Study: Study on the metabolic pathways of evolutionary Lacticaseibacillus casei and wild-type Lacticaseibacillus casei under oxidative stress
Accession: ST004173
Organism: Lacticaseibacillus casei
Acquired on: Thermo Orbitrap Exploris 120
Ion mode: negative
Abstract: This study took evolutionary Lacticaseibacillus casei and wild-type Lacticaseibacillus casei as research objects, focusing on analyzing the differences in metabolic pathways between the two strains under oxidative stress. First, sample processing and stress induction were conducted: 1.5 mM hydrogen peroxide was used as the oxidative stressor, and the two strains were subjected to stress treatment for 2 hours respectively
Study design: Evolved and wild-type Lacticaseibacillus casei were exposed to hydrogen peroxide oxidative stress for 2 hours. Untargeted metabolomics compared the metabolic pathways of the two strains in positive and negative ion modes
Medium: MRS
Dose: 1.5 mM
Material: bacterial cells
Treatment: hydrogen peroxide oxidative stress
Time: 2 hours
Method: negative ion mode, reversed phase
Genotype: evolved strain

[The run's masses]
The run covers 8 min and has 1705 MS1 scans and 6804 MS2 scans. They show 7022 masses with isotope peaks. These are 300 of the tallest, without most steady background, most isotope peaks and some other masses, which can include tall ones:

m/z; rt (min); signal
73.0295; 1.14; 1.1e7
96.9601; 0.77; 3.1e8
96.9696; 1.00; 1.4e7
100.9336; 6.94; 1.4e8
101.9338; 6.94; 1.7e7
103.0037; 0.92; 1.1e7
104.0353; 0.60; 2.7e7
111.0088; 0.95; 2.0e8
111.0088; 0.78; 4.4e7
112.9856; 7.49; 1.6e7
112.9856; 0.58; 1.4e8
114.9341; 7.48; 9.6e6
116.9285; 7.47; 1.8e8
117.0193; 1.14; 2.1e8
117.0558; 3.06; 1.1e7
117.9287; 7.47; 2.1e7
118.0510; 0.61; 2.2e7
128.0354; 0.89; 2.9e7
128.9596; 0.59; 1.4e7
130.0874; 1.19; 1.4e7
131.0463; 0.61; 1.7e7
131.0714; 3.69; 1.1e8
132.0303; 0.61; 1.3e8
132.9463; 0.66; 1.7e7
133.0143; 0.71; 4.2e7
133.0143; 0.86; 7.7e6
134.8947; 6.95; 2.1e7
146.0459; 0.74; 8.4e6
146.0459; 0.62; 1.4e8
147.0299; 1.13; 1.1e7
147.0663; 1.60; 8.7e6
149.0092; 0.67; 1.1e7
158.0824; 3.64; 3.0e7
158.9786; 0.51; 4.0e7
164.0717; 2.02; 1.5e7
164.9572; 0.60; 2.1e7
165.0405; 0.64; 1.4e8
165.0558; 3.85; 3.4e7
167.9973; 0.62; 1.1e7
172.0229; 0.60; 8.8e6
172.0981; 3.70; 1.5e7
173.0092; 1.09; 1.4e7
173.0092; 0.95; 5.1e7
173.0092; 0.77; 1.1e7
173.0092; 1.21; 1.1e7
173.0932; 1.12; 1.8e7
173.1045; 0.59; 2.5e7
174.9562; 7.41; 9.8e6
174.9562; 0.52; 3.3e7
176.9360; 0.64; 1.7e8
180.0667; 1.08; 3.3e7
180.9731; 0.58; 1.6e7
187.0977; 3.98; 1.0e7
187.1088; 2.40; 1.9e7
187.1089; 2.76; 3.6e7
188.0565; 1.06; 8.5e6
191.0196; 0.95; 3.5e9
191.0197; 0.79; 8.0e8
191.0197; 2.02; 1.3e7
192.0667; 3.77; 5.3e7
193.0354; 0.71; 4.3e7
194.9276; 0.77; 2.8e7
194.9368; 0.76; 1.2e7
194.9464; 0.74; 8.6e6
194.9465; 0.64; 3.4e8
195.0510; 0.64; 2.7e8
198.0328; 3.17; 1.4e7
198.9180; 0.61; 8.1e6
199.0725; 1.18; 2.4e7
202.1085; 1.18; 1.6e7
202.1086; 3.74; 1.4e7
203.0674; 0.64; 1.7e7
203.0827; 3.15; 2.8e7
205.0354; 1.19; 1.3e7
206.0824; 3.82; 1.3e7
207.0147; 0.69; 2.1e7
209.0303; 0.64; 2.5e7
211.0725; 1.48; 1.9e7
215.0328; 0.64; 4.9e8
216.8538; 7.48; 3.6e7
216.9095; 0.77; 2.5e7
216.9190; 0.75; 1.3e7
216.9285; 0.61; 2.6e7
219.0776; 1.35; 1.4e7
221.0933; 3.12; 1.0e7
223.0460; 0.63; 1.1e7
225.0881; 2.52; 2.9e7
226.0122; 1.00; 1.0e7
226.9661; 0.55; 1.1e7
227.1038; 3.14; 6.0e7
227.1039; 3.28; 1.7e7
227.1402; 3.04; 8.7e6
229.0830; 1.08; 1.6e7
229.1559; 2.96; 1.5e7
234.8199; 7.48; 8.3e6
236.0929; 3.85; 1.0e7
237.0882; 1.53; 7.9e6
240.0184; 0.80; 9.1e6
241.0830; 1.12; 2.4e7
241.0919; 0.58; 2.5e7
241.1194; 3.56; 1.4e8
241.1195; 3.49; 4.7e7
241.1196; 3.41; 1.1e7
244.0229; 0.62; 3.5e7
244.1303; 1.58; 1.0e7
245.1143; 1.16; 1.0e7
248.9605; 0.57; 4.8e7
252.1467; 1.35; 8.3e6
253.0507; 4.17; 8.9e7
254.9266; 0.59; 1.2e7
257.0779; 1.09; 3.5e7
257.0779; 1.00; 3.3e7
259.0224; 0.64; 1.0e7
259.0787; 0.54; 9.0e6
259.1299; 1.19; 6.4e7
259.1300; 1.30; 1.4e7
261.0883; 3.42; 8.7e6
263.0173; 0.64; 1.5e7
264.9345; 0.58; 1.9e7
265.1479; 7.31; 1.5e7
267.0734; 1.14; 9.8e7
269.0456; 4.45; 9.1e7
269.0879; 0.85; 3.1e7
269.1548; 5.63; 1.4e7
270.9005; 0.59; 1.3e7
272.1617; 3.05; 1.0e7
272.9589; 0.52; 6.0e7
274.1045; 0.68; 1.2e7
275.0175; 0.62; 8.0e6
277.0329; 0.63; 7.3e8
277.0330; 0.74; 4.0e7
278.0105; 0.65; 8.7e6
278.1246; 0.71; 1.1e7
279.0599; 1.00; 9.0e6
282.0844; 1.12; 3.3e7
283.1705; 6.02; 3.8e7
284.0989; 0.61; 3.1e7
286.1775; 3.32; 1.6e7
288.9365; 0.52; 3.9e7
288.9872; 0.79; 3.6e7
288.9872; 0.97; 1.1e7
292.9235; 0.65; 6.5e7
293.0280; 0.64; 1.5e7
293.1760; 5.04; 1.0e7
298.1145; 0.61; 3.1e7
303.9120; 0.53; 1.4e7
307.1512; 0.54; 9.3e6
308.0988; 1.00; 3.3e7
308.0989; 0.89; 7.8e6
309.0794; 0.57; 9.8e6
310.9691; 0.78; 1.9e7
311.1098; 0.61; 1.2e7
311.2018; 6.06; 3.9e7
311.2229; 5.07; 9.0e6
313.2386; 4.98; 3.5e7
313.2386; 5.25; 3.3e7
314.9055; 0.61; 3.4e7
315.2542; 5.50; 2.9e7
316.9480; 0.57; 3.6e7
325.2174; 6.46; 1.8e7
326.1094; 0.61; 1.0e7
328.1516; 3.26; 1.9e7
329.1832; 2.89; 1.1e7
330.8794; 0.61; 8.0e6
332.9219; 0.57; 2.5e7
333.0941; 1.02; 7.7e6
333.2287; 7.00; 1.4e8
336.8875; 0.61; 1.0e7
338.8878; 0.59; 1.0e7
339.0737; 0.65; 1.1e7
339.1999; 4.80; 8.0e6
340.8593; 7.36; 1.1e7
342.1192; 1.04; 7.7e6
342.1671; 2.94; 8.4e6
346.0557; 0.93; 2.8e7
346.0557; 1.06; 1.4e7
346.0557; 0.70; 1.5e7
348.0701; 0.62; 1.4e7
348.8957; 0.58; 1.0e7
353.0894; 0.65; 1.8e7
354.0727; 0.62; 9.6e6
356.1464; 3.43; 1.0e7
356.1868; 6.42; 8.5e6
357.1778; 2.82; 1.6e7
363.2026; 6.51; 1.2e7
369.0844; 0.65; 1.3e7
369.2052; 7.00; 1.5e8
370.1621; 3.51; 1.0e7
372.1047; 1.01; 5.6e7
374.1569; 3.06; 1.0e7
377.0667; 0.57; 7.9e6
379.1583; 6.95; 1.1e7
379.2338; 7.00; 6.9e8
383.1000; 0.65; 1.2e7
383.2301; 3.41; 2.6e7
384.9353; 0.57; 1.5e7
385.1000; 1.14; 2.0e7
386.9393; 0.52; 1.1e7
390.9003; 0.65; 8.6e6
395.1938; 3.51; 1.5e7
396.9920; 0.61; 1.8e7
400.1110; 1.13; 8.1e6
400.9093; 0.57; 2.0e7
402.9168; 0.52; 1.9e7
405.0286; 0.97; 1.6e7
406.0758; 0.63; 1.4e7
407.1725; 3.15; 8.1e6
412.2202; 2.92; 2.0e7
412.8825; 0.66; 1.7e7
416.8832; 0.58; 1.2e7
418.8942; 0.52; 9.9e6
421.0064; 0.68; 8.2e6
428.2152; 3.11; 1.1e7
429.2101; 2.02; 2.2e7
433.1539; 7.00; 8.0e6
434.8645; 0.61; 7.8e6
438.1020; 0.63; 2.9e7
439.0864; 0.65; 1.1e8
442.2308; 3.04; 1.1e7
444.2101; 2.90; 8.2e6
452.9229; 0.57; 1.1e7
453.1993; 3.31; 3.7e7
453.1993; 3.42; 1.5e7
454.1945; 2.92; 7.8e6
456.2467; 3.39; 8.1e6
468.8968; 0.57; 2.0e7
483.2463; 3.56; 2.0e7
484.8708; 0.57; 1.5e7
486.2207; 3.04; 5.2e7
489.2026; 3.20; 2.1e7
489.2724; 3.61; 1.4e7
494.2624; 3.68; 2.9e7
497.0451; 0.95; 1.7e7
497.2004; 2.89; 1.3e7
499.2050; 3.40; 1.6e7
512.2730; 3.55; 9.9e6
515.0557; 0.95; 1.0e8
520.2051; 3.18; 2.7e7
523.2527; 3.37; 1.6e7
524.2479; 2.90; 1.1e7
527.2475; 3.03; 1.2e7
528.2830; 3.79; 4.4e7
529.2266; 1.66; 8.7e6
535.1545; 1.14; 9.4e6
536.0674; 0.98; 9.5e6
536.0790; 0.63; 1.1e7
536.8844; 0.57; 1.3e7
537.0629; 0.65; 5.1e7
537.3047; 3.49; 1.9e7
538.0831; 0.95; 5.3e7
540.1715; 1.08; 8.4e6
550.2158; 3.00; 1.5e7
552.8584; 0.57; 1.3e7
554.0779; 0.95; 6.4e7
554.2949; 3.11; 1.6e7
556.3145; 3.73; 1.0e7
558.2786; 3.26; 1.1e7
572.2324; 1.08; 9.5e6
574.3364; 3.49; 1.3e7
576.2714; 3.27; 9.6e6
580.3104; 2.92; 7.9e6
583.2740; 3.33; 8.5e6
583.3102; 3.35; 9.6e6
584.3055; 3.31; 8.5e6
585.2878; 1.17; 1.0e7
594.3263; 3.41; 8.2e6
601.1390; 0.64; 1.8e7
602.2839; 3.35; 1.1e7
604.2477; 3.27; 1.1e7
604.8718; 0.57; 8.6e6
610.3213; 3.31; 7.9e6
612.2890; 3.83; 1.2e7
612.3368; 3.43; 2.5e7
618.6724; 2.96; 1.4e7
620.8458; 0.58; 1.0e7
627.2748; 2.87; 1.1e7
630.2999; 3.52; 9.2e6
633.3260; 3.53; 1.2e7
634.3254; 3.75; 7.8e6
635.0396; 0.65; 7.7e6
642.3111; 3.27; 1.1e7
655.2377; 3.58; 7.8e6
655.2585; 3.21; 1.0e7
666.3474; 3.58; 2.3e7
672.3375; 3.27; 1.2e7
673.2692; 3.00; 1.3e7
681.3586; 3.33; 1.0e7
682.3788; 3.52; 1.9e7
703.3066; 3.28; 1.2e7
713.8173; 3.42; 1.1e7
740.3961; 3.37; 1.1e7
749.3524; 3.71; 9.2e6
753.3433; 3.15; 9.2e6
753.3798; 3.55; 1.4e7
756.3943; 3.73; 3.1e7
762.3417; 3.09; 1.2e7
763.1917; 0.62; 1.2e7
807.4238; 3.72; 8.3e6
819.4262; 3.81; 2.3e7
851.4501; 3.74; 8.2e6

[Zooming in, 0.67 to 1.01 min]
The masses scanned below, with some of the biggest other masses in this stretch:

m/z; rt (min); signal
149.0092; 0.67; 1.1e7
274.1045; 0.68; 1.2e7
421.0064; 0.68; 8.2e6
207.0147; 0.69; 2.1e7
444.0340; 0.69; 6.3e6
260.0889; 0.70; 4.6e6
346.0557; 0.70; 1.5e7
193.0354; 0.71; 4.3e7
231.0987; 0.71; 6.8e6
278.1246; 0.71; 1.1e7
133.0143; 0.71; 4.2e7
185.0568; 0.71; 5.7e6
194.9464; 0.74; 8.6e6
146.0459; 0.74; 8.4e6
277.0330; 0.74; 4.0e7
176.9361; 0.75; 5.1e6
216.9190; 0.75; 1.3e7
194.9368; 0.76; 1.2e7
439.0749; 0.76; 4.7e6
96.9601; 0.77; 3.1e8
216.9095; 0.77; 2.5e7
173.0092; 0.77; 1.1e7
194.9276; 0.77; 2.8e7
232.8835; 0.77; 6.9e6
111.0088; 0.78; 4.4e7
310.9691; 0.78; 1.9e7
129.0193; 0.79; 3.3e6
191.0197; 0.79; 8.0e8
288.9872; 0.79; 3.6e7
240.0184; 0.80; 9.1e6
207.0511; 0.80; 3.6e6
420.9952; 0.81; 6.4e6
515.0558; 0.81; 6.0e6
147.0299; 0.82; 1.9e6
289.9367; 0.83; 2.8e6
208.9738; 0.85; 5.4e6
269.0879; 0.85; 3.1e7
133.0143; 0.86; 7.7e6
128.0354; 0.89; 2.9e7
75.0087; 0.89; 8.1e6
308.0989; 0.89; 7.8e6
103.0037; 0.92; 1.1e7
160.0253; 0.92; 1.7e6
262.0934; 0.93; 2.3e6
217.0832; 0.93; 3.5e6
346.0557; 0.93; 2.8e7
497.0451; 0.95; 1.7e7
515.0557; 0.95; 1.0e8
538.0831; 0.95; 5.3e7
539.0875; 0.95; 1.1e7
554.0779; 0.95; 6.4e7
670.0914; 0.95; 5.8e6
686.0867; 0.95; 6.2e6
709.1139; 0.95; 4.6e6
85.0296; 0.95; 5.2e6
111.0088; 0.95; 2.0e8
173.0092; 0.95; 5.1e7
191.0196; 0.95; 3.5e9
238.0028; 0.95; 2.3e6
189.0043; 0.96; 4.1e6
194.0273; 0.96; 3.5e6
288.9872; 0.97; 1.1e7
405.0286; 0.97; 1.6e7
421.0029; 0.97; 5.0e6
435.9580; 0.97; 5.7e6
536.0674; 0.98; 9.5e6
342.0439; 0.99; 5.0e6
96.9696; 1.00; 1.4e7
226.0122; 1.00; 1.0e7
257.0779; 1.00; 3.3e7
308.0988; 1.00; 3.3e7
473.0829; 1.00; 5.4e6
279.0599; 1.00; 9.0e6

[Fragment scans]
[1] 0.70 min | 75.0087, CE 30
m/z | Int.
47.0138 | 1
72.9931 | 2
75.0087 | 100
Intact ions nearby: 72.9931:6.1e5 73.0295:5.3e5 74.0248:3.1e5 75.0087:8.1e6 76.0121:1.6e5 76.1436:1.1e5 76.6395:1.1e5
Mass differences fit CO to 47.0138. Composition C2H3O3-; not identified further. Possibly formed in the source.

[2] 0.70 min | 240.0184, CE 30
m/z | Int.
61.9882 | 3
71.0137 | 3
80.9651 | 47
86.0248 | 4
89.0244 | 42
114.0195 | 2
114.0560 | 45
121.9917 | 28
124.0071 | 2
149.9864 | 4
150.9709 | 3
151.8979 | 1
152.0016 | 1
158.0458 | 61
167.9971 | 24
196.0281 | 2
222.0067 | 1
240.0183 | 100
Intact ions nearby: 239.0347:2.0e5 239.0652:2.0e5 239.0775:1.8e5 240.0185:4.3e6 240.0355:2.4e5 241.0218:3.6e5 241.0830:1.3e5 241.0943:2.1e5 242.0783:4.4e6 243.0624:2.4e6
C6H10NO7S-; most likely C6H11NO7S as [M-H]-. No structure assigned. Likely class: Carboxylic acids and derivatives.
Possible structures for C6H11NO7S [M-H]- (probability): CC(O)C(=O)NC(CS(=O)(=O)O)C(=O)O (in silico) (0.14); CC(OC(=O)C(N)CS(=O)(=O)O)C(=O)O (in silico) (0.07); not listed (0.79)

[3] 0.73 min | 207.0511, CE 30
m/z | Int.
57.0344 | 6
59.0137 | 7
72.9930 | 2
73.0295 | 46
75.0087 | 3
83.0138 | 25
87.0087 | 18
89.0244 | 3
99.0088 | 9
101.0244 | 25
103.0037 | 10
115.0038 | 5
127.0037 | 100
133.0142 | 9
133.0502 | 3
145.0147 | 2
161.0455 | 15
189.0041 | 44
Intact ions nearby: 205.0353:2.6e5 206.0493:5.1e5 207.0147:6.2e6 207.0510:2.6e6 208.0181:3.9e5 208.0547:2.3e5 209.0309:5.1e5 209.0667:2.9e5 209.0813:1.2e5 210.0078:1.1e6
Composition C7H11O7-; not identified further.

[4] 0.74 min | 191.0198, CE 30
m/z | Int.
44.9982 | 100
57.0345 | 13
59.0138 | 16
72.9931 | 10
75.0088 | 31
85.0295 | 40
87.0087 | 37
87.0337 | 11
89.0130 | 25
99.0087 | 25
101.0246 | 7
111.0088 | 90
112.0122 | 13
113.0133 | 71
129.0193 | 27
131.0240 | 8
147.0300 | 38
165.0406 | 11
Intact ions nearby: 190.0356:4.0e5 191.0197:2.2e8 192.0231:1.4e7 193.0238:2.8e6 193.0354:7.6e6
Composition C6H7O7-; not identified further. Another ion of the same compound would help confirm this.

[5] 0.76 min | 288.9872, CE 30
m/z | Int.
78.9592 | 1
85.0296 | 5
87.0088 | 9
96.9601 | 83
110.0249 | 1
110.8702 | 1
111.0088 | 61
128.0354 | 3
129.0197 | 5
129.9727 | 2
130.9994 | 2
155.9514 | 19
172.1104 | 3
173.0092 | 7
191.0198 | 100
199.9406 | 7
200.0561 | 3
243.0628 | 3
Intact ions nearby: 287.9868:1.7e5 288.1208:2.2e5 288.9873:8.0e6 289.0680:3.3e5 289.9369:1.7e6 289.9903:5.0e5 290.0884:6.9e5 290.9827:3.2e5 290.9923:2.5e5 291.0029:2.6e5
Composition C6H9O11S-; not identified further.

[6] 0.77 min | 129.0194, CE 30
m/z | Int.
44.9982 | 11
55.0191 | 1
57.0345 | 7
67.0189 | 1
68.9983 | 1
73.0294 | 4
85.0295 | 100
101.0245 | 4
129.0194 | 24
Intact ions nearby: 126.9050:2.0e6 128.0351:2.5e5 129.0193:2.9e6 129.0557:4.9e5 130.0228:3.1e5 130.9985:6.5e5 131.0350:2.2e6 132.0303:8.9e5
Composition C5H5O4-; not identified further.

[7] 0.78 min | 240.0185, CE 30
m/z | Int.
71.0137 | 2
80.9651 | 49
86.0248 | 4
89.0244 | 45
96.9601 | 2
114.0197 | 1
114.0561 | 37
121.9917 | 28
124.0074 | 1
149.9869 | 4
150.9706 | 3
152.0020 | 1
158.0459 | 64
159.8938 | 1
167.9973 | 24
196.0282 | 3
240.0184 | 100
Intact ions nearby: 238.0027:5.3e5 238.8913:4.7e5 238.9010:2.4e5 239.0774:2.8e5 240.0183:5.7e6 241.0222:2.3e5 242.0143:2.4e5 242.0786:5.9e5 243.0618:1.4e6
C6H10NO7S-; most likely C6H11NO7S as [M-H]-. No structure assigned. Likely class: Carboxylic acids and derivatives.
Possible structures for C6H11NO7S [M-H]- (probability): CC(O)C(=O)NC(CS(=O)(=O)O)C(=O)O (in silico) (0.14); CC(OC(=O)C(N)CS(=O)(=O)O)C(=O)O (in silico) (0.07); not listed (0.79)

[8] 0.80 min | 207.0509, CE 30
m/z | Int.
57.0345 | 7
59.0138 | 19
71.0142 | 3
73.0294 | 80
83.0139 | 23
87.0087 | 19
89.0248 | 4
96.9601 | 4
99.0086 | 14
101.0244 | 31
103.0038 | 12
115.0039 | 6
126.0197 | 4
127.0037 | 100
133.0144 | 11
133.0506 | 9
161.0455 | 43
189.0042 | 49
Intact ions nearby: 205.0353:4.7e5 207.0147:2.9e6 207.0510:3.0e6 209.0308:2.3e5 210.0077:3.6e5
Composition C7H11O7-; not identified further.

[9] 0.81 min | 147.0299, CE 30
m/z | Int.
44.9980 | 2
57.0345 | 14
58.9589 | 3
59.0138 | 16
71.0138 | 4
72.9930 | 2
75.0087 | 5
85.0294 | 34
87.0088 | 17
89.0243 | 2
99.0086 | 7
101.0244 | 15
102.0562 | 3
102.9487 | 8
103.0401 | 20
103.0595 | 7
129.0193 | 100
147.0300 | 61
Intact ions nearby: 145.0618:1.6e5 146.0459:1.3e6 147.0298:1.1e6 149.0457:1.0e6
Composition C5H7O5-; not identified further. Likely class: Fatty Acyls.

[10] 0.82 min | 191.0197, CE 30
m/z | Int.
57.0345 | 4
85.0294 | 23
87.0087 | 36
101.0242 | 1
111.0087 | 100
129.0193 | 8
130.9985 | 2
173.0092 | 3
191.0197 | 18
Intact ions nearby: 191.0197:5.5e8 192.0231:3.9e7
Putatively Citric acid (C6H8O7, [M-H]-): C(C(=O)O)C(O)(CC(=O)O)C(=O)O

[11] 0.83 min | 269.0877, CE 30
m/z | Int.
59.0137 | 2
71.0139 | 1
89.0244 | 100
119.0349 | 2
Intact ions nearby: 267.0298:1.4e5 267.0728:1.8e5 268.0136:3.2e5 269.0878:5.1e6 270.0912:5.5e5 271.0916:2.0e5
Composition C9H17O9-; not identified further.

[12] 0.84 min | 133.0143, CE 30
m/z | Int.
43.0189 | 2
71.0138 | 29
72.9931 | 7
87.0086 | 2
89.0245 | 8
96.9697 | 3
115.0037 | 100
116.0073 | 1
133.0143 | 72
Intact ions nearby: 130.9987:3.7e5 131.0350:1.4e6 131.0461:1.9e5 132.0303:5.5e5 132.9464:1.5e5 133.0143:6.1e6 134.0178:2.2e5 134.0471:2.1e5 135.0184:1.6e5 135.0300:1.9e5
[M-H]-, C4H6O5, O=C(O)CC(O)C(=O)O, Malic acid [level 2]

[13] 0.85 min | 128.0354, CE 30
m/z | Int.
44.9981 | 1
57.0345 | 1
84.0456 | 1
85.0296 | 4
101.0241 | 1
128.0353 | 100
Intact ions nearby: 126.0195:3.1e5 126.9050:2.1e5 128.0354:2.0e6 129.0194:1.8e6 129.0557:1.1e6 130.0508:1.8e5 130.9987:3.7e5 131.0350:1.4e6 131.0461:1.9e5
Composition C5H6NO3-; not identified further.

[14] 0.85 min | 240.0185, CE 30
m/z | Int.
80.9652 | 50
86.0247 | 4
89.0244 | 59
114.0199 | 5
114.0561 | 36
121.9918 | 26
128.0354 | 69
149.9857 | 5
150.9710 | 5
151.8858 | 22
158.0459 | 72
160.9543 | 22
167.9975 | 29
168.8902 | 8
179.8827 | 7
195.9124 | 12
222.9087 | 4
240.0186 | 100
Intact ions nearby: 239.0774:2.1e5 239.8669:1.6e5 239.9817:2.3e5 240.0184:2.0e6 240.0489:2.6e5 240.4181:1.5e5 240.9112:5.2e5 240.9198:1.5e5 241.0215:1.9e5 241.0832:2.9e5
C6H10NO7S-; most likely C6H11NO7S as [M-H]-. No structure assigned. Likely class: Carboxylic acids and derivatives.
Possible structures for C6H11NO7S [M-H]- (probability): CC(O)C(=O)NC(CS(=O)(=O)O)C(=O)O (in silico) (0.14); CC(OC(=O)C(N)CS(=O)(=O)O)C(=O)O (in silico) (0.07); not listed (0.79)

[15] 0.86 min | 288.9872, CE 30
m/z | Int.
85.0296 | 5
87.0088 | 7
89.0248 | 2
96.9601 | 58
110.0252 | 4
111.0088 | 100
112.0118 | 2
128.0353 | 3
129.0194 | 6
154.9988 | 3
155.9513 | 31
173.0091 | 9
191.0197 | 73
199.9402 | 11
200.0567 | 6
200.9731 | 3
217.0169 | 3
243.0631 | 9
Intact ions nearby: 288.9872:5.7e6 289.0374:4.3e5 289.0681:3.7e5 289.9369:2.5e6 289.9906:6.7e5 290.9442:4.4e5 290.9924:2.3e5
Composition C6H9O11S-; not identified further.

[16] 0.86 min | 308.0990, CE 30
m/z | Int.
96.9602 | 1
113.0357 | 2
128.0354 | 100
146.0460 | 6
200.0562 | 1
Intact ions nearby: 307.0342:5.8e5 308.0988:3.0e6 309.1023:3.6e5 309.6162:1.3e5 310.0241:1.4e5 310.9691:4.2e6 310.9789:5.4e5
C11H18NO9-; most likely C11H19NO9 as [M-H]-. No structure assigned. Likely class: Carboxylic acids and derivatives.
Possible structures for C11H19NO9 [M-H]- (probability): NC(CCC(=O)OC1OC(CO)C(O)C(O)C1O)C(=O)O (0.06); NC(CCC(=O)OC(C=O)C(O)C(O)C(O)CO)C(=O)O (0.04); NC(CCC(=O)OCC1(O)OC(CO)C(O)C1O)C(=O)O (in silico) (0.03); not listed (0.87)

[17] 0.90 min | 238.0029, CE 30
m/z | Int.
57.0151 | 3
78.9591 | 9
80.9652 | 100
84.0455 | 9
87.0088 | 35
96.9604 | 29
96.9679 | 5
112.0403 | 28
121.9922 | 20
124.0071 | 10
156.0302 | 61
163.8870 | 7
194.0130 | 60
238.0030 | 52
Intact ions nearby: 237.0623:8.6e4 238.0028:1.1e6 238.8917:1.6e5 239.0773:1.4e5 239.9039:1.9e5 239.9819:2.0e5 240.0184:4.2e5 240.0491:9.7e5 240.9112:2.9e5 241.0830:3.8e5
C6H8NO7S-; most likely C6H9NO7S as [M-H]-. No structure assigned.
Possible structures for C6H9NO7S [M-H]- (probability): CC(=O)C(=O)NC(CS(=O)(=O)O)C(=O)O (in silico) (0.13); CC(NC(=O)C1OC1C(=O)O)S(=O)(=O)O (in silico) (0.05); 2-(aminomethyl)-4,7-dioxo-1,3-dioxepane-2-sulfonic acid, NCC1(S(=O)(=O)O)OC(=O)CCC(=O)O1 (0.03); not listed (0.79)

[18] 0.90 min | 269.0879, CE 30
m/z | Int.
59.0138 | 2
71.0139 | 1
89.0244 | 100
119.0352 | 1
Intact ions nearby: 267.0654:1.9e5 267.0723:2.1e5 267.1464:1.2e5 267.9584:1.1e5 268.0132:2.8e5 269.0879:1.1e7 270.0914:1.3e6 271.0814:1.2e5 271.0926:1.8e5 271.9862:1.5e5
Composition C9H17O9-; not identified further.

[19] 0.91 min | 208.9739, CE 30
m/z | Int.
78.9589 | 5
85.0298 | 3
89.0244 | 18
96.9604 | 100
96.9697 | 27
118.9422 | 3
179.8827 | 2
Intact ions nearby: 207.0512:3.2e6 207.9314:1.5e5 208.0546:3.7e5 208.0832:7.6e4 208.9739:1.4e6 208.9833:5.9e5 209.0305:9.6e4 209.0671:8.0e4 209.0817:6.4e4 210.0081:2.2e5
Likely inorganic or metal-containing ion.

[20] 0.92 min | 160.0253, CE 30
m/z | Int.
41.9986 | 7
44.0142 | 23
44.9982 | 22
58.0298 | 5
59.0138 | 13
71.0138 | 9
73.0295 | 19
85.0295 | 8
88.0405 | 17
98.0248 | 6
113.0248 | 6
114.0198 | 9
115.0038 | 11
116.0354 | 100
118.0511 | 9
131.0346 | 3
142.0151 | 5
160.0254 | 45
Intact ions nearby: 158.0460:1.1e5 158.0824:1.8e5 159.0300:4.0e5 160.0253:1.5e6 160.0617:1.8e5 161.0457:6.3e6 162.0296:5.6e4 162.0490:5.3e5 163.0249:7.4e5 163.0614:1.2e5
Composition C5H6NO5-; not identified further. Likely class: Carboxylic acids and derivatives.

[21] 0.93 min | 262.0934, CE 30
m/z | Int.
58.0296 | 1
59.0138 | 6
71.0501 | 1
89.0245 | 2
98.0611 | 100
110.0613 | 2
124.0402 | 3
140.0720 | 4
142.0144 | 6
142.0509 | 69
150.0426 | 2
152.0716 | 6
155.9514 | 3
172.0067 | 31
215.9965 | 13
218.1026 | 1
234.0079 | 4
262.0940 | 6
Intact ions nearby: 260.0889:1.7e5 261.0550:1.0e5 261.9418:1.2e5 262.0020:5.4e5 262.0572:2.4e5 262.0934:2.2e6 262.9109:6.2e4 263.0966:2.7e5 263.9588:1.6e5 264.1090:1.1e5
C10H16NO7-; most likely C10H17NO7 as [M-H]-. No structure assigned.

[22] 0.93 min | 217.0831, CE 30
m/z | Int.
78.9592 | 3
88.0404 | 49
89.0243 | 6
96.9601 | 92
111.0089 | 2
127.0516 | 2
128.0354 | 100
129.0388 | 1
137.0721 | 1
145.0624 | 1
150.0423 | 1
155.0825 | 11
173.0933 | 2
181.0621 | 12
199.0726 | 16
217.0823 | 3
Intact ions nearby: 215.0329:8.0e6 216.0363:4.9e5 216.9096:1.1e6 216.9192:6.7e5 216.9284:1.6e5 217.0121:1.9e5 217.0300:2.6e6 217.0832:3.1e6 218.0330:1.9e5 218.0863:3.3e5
Composition C8H13N2O5-; not identified further. Likely class: Carboxylic acids and derivatives.

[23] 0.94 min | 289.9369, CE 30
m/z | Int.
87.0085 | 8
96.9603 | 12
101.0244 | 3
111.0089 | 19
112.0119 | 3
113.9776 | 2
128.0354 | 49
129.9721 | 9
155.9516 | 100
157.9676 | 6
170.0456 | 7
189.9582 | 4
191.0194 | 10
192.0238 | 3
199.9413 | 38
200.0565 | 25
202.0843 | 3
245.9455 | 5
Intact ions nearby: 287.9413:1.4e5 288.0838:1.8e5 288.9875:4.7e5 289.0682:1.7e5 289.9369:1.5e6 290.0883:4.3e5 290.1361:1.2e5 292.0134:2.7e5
Small ions: 87.0085 C3H3O3-. No formula scored well. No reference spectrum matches.

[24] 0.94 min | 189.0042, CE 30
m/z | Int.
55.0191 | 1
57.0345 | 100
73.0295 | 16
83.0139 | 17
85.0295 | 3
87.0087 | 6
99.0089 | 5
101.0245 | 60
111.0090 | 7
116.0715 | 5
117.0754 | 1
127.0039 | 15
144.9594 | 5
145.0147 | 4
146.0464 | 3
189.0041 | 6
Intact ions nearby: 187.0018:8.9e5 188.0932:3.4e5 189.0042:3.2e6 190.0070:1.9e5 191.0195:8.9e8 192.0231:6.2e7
C6H5O7-; most likely C6H6O7 as [M-H]-. No structure assigned. Likely class: Carboxylic acids and derivatives.
Possible structures for C6H6O7 [M-H]- (probability): 2-[3-(carboxymethyl)-4-oxodioxetan-3-yl]acetic acid, O=C(O)CC1(CC(=O)O)OOC1=O (0.31); 2-(carboxymethyl)oxirane-2,3-dicarboxylic acid, O=C(O)CC1(C(=O)O)OC1C(=O)O (0.08); 2-[(4S)-4-hydroxy-3,6-dioxodioxan-4-yl]acetic acid, O=C(O)CC1(O)CC(=O)OOC1=O (0.06); 1-hydroxyprop-1-ene-1,2,3-tricarboxylic acid, O=C(O)CC(C(=O)O)=C(O)C(=O)O (0.03); not listed (0.52)

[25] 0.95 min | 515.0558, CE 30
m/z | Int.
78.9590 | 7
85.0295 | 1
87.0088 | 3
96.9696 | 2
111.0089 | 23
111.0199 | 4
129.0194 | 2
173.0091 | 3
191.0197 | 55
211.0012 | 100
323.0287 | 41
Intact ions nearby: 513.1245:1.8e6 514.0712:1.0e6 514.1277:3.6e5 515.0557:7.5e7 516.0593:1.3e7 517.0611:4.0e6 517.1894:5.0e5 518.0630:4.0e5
Best ion formula, uncertain: C15H20N2O16P-. Likely class: Pyrimidine nucleotides.

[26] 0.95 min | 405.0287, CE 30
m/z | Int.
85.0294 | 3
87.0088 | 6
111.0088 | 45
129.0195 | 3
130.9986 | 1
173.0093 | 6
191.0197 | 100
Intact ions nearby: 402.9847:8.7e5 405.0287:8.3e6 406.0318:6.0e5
C18H13O9S- fits the precursor's mass; [M-H]- of C18H14O9S. Structure not assigned.

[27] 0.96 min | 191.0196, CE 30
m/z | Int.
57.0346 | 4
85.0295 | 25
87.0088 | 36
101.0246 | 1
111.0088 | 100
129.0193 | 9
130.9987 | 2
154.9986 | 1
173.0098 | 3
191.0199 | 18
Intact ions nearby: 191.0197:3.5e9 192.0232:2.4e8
C6H8O7, seen as [M-H]-. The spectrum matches Citric acid, O=C(O)CC(O)(CC(=O)O)C(=O)O (MSI level 2). Belongs to Organic acids and derivatives > Carboxylic acids and derivatives.

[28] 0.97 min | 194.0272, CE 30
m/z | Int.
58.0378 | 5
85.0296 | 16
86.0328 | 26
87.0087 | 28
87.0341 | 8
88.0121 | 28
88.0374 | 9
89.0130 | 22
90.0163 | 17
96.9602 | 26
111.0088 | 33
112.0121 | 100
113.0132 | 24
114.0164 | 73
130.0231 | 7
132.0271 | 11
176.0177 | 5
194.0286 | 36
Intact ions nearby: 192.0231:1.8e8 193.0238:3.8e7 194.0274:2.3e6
No formula scored well. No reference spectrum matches.

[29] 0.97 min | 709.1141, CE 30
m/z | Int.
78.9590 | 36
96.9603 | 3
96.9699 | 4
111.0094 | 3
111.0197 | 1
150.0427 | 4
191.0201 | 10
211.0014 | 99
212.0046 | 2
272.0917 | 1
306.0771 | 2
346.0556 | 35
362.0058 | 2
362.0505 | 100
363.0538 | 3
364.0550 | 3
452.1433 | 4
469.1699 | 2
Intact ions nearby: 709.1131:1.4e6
No formula scored well. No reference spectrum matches.

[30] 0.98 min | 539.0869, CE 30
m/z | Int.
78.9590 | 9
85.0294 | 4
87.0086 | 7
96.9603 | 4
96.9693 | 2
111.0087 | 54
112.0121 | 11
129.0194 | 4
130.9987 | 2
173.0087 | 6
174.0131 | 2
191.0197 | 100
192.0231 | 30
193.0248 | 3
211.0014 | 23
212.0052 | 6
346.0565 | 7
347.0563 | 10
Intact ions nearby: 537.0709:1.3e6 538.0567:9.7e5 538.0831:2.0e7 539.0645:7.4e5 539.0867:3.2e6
C16H21N5O14P-; most likely C16H22N5O14P as [M-H]-. No structure assigned. Likely class: Purine nucleotides. The selected precursor is its M+1 isotope peak.

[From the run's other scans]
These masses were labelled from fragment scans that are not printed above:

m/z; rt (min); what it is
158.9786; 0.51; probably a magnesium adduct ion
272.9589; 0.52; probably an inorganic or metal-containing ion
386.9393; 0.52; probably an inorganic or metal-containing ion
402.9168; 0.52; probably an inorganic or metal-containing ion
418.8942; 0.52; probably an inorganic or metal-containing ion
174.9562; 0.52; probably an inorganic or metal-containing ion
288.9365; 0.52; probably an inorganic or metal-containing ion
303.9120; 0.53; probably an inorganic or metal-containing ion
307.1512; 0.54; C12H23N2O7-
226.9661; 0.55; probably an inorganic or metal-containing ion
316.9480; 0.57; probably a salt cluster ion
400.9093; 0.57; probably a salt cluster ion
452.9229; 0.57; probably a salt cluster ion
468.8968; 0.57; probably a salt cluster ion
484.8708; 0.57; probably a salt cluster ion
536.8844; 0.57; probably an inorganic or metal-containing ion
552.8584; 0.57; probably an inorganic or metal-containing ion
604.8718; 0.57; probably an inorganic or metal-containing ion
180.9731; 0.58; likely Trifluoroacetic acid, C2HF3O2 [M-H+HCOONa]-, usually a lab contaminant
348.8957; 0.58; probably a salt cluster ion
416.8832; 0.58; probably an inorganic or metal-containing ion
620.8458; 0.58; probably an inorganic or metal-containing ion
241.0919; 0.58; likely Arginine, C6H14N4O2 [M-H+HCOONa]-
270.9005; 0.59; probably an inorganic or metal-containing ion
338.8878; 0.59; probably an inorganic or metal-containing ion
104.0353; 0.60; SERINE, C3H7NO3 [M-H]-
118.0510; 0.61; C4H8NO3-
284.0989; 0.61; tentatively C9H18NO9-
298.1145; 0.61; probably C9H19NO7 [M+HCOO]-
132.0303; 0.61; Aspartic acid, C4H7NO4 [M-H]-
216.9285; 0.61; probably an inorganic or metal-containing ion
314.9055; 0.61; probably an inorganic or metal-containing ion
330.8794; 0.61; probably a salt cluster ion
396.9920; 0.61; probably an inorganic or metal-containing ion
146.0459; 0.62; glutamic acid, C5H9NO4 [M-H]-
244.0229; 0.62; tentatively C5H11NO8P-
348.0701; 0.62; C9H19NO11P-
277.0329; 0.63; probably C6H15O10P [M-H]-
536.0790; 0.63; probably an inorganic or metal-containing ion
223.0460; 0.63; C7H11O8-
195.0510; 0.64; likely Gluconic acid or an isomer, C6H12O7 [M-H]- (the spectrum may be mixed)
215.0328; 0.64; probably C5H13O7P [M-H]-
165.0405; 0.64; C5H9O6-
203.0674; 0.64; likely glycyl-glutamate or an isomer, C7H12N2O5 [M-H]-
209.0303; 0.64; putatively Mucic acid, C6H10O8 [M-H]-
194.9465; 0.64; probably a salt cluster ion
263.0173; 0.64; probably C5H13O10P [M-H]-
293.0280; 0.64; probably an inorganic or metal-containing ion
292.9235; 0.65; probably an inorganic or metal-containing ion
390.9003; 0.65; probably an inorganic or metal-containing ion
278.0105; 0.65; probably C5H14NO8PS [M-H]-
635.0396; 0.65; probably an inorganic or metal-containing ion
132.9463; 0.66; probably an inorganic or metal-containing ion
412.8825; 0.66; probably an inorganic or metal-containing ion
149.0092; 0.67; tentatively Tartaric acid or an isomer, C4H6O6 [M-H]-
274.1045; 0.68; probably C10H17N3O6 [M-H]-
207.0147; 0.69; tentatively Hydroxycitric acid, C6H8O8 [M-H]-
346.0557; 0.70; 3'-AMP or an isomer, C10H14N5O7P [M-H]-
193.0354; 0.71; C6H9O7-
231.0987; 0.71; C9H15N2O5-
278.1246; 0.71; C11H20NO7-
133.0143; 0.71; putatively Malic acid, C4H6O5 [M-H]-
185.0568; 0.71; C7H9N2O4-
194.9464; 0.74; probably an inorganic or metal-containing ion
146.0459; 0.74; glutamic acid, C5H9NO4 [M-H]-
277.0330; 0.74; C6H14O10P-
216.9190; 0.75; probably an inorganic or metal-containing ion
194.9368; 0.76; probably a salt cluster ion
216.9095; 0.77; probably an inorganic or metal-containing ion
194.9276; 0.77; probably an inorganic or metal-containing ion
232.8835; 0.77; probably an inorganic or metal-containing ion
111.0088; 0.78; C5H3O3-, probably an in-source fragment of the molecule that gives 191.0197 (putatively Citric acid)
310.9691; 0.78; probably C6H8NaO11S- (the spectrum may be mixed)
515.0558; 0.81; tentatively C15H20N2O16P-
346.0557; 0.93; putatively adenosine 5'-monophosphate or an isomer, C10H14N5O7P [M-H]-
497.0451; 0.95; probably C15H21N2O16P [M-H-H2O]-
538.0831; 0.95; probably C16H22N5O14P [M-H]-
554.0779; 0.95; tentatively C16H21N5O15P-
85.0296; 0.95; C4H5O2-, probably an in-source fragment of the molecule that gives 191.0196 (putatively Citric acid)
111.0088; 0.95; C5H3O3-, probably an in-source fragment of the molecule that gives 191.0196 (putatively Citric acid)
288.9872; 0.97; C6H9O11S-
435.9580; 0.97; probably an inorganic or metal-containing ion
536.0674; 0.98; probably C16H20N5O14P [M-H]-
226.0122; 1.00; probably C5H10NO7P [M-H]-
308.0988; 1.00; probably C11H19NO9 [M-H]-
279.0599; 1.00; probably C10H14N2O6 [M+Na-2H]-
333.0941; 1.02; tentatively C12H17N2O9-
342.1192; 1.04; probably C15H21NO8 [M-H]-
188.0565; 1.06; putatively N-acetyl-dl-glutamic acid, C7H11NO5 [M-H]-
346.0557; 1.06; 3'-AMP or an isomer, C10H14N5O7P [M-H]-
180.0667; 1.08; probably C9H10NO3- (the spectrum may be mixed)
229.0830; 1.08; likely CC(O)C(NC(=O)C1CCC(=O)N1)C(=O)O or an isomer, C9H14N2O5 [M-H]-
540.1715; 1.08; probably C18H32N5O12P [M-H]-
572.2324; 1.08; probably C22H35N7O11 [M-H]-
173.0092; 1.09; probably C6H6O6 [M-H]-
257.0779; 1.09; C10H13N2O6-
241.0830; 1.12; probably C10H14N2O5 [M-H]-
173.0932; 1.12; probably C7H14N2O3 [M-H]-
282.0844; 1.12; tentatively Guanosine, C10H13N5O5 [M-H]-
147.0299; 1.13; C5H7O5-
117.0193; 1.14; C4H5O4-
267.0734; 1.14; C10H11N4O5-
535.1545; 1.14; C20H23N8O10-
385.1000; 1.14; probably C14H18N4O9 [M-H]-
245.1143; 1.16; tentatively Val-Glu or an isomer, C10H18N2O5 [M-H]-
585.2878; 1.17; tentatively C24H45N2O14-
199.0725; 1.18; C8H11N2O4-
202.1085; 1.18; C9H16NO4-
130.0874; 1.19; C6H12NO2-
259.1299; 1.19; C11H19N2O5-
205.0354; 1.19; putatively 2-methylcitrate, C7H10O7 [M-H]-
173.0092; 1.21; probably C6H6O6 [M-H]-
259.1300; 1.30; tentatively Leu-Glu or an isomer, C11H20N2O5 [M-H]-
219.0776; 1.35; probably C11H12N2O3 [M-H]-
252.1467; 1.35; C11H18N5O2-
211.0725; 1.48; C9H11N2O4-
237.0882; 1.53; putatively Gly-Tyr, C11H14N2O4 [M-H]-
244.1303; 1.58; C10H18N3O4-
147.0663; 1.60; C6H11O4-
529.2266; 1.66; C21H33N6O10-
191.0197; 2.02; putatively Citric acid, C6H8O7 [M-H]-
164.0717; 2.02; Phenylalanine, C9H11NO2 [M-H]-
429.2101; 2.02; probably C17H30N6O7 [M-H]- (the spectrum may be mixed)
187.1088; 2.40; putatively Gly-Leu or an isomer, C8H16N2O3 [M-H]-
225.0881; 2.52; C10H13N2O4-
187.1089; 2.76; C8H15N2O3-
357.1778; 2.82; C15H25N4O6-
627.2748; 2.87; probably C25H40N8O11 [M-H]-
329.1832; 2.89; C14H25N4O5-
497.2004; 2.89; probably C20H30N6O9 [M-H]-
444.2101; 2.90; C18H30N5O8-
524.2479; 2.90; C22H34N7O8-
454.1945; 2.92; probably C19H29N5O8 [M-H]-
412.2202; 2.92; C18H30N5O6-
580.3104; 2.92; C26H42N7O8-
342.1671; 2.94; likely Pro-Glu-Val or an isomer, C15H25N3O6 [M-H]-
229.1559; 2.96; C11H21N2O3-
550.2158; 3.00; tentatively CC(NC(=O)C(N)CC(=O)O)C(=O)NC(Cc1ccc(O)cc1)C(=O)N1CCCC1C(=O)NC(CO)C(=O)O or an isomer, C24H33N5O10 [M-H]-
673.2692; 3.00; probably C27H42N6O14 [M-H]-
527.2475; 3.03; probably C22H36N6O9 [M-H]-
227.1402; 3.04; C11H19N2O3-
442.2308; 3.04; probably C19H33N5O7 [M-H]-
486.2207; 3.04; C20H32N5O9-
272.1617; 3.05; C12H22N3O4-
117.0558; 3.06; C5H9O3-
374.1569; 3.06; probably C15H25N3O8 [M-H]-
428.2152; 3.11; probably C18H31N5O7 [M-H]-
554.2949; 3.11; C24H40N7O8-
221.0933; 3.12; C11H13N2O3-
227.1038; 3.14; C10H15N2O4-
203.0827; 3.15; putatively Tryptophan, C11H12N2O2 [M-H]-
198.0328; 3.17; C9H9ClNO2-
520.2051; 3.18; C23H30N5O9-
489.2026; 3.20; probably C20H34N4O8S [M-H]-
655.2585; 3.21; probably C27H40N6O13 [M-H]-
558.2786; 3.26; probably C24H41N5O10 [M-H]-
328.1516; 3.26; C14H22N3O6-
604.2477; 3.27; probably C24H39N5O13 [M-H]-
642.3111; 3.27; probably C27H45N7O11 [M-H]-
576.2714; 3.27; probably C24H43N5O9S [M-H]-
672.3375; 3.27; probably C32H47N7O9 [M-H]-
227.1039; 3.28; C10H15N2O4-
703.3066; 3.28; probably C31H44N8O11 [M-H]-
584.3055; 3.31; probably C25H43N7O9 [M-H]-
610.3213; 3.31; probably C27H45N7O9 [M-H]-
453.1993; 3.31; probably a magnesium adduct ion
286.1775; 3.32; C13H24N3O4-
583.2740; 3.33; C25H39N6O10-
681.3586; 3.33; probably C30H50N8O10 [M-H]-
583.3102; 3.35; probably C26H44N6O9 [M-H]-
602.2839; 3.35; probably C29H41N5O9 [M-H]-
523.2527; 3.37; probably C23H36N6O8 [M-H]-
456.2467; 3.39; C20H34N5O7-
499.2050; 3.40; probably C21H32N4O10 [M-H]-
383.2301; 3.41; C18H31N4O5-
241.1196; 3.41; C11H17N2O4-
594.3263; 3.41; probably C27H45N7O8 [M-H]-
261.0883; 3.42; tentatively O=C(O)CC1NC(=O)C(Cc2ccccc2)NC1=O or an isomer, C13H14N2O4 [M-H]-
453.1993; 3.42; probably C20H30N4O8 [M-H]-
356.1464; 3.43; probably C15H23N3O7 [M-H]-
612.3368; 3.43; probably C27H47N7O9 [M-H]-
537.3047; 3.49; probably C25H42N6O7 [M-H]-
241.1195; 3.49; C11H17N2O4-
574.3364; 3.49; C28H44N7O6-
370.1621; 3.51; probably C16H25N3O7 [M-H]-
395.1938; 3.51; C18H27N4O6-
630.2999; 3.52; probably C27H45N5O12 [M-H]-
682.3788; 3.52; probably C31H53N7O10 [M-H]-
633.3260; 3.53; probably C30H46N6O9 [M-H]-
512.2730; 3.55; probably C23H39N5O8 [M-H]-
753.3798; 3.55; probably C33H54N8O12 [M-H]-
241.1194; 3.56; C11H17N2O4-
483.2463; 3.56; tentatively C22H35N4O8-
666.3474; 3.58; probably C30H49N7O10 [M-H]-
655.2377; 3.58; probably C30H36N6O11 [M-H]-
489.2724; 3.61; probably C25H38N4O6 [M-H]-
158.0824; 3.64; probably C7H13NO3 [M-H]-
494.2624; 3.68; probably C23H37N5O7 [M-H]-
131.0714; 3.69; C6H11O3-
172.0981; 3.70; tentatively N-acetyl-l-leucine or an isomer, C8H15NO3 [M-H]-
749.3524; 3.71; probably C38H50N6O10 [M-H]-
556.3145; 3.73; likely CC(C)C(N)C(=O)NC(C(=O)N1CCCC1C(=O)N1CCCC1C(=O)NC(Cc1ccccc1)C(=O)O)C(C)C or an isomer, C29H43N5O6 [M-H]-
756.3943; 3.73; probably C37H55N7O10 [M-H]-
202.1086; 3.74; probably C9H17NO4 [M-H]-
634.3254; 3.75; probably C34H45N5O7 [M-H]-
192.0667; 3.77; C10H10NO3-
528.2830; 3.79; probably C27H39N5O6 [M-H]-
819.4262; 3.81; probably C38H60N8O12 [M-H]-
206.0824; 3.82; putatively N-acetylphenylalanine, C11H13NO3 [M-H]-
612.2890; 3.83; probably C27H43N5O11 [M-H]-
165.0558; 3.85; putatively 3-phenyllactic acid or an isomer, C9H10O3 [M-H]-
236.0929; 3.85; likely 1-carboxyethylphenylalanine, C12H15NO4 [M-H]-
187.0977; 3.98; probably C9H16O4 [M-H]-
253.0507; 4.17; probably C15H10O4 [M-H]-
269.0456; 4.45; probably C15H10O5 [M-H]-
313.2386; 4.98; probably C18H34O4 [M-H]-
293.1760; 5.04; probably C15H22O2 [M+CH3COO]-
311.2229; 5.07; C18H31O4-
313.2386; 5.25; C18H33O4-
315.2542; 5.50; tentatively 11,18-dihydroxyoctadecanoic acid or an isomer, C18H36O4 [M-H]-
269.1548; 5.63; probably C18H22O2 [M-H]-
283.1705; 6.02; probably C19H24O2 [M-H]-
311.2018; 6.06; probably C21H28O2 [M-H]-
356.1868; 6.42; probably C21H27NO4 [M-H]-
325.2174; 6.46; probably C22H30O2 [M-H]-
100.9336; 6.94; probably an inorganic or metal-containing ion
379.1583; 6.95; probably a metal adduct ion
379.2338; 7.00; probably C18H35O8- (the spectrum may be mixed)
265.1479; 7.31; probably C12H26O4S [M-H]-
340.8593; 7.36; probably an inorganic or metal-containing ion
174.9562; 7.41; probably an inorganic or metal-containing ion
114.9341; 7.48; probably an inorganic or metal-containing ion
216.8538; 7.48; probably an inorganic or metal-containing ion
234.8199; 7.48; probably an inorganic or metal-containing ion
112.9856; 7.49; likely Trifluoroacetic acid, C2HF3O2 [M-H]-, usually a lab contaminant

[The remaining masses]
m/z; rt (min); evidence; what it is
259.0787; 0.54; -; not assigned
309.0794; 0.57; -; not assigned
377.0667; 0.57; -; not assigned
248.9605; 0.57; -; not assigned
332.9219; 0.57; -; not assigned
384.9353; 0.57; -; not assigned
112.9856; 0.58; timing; probably [M-H]- of the molecule that gives 180.9731 (likely Trifluoroacetic acid), usually a lab contaminant
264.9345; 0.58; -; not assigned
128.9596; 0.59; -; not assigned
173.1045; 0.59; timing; probably [M-H]- of the molecule that gives 241.0919 (likely Arginine)
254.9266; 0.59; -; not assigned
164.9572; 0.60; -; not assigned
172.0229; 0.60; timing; probably [M-H+HCOONa]- of the molecule that gives 104.0353 (SERINE)
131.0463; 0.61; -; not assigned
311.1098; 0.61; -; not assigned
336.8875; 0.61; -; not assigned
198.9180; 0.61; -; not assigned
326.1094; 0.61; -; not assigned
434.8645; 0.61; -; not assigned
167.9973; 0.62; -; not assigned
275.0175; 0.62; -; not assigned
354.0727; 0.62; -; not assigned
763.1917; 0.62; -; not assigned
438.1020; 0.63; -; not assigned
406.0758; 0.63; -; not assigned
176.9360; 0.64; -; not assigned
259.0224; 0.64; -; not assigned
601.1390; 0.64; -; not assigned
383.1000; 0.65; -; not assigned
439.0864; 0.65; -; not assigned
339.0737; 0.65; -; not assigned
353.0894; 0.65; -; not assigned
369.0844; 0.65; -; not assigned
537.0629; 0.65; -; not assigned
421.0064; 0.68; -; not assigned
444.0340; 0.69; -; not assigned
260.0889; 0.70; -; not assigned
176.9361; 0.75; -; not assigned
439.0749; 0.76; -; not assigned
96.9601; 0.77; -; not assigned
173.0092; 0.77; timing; probably [M-H-H2O]- of the molecule that gives 191.0197 (putatively Citric acid)
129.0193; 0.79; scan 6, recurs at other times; C5H5O4- (perhaps background, or a peak's tail)
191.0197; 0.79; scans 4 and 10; putatively Citric acid, C6H8O7 [M-H]-
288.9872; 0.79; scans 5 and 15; C6H9O11S-
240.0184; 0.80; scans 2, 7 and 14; probably C6H11NO7S [M-H]-
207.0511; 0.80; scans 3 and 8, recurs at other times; C7H11O7- (perhaps background, or a peak's tail)
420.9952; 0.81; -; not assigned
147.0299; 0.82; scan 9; C5H7O5-
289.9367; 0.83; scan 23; not assigned
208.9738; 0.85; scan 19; probably an inorganic or metal-containing ion
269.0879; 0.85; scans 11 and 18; C9H17O9-
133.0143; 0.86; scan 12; putatively Malic acid, C4H6O5 [M-H]-
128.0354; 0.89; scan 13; C5H6NO3-
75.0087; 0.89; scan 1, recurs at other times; probably C2H3O3- (perhaps background, or a peak's tail)
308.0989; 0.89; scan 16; probably C11H19NO9 [M-H]-
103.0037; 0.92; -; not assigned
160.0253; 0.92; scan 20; C5H6NO5-
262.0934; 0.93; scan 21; probably C10H17NO7 [M-H]-
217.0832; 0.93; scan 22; C8H13N2O5-
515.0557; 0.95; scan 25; tentatively C15H20N2O16P-
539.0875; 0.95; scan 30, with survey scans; probably an isotope peak of 538.0831
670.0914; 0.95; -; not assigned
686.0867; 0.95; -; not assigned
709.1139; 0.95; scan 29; not assigned
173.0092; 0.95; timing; probably [M-H-H2O]- of the molecule that gives 191.0196 (putatively Citric acid)
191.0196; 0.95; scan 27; putatively Citric acid, C6H8O7 [M-H]-
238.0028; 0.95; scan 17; probably C6H9NO7S [M-H]-
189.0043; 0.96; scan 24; probably C6H6O7 [M-H]-
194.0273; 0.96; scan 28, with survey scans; probably an isotope peak of 191.0196
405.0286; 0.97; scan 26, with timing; probably C18H14O9S [M-H]-, though it may just be [2M+Na-2H]- of the molecule that gives 191.0196 (putatively Citric acid)
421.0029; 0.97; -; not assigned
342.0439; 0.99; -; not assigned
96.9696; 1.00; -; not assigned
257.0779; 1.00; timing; probably [M-H]- of the molecule that gives 279.0599 (C10H14N2O6)
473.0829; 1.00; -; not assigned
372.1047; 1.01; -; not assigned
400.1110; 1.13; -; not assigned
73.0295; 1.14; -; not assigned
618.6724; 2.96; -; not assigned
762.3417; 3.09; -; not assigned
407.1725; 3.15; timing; probably [2M-H]- of the molecule that gives 203.0827 (putatively Tryptophan)
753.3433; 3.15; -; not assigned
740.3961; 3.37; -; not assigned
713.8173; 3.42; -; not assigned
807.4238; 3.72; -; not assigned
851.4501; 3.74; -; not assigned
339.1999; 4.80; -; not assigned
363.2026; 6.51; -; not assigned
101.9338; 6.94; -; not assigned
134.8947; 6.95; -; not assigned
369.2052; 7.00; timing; probably [M+Cl]- of the molecule that gives 379.2338 (C17H34O6)
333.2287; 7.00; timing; probably [M-H]- of the molecule that gives 379.2338 (C17H34O6)
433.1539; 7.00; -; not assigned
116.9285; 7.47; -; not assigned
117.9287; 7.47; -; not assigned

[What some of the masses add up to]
- At 0.58 min, 2 masses probably come from one molecule, likely Trifluoroacetic acid (C2HF3O2), usually a lab contaminant: 180.9731 [M-H+HCOONa]- and 112.9856 [M-H]-.
- At 0.58 min, 2 masses probably come from one molecule, likely Arginine (C6H14N4O2): 241.0919 [M-H+HCOONa]- and 173.1045 [M-H]-.
- At 0.60 min, 2 masses probably come from one molecule, SERINE (C3H7NO3): 104.0353 [M-H]- and 172.0229 [M-H+HCOONa]-.
- At 0.79 min, 3 masses probably come from one molecule, putatively Citric acid (C6H8O7): 191.0197 [M-H]-, 173.0092 [M-H-H2O]- and 111.0088 fragment.
- At 0.95 min, 4 masses probably come from one molecule, putatively Citric acid (C6H8O7): 191.0196 [M-H]-, 173.0092 [M-H-H2O]-, 85.0296 fragment and 111.0088 fragment.
- At 1.00 min, 2 masses probably come from one molecule, C10H14N2O6: 279.0599 [M+Na-2H]- and 257.0779 [M-H]-.
- At 3.15 min, 2 masses probably come from one molecule, putatively Tryptophan (C11H12N2O2): 203.0827 [M-H]- and 407.1725 [2M-H]-.
- At 7.00 min, 3 masses probably come from one molecule, C17H34O6: 379.2338 [M+HCOO]-, 333.2287 [M-H]- and 369.2052 [M+Cl]-.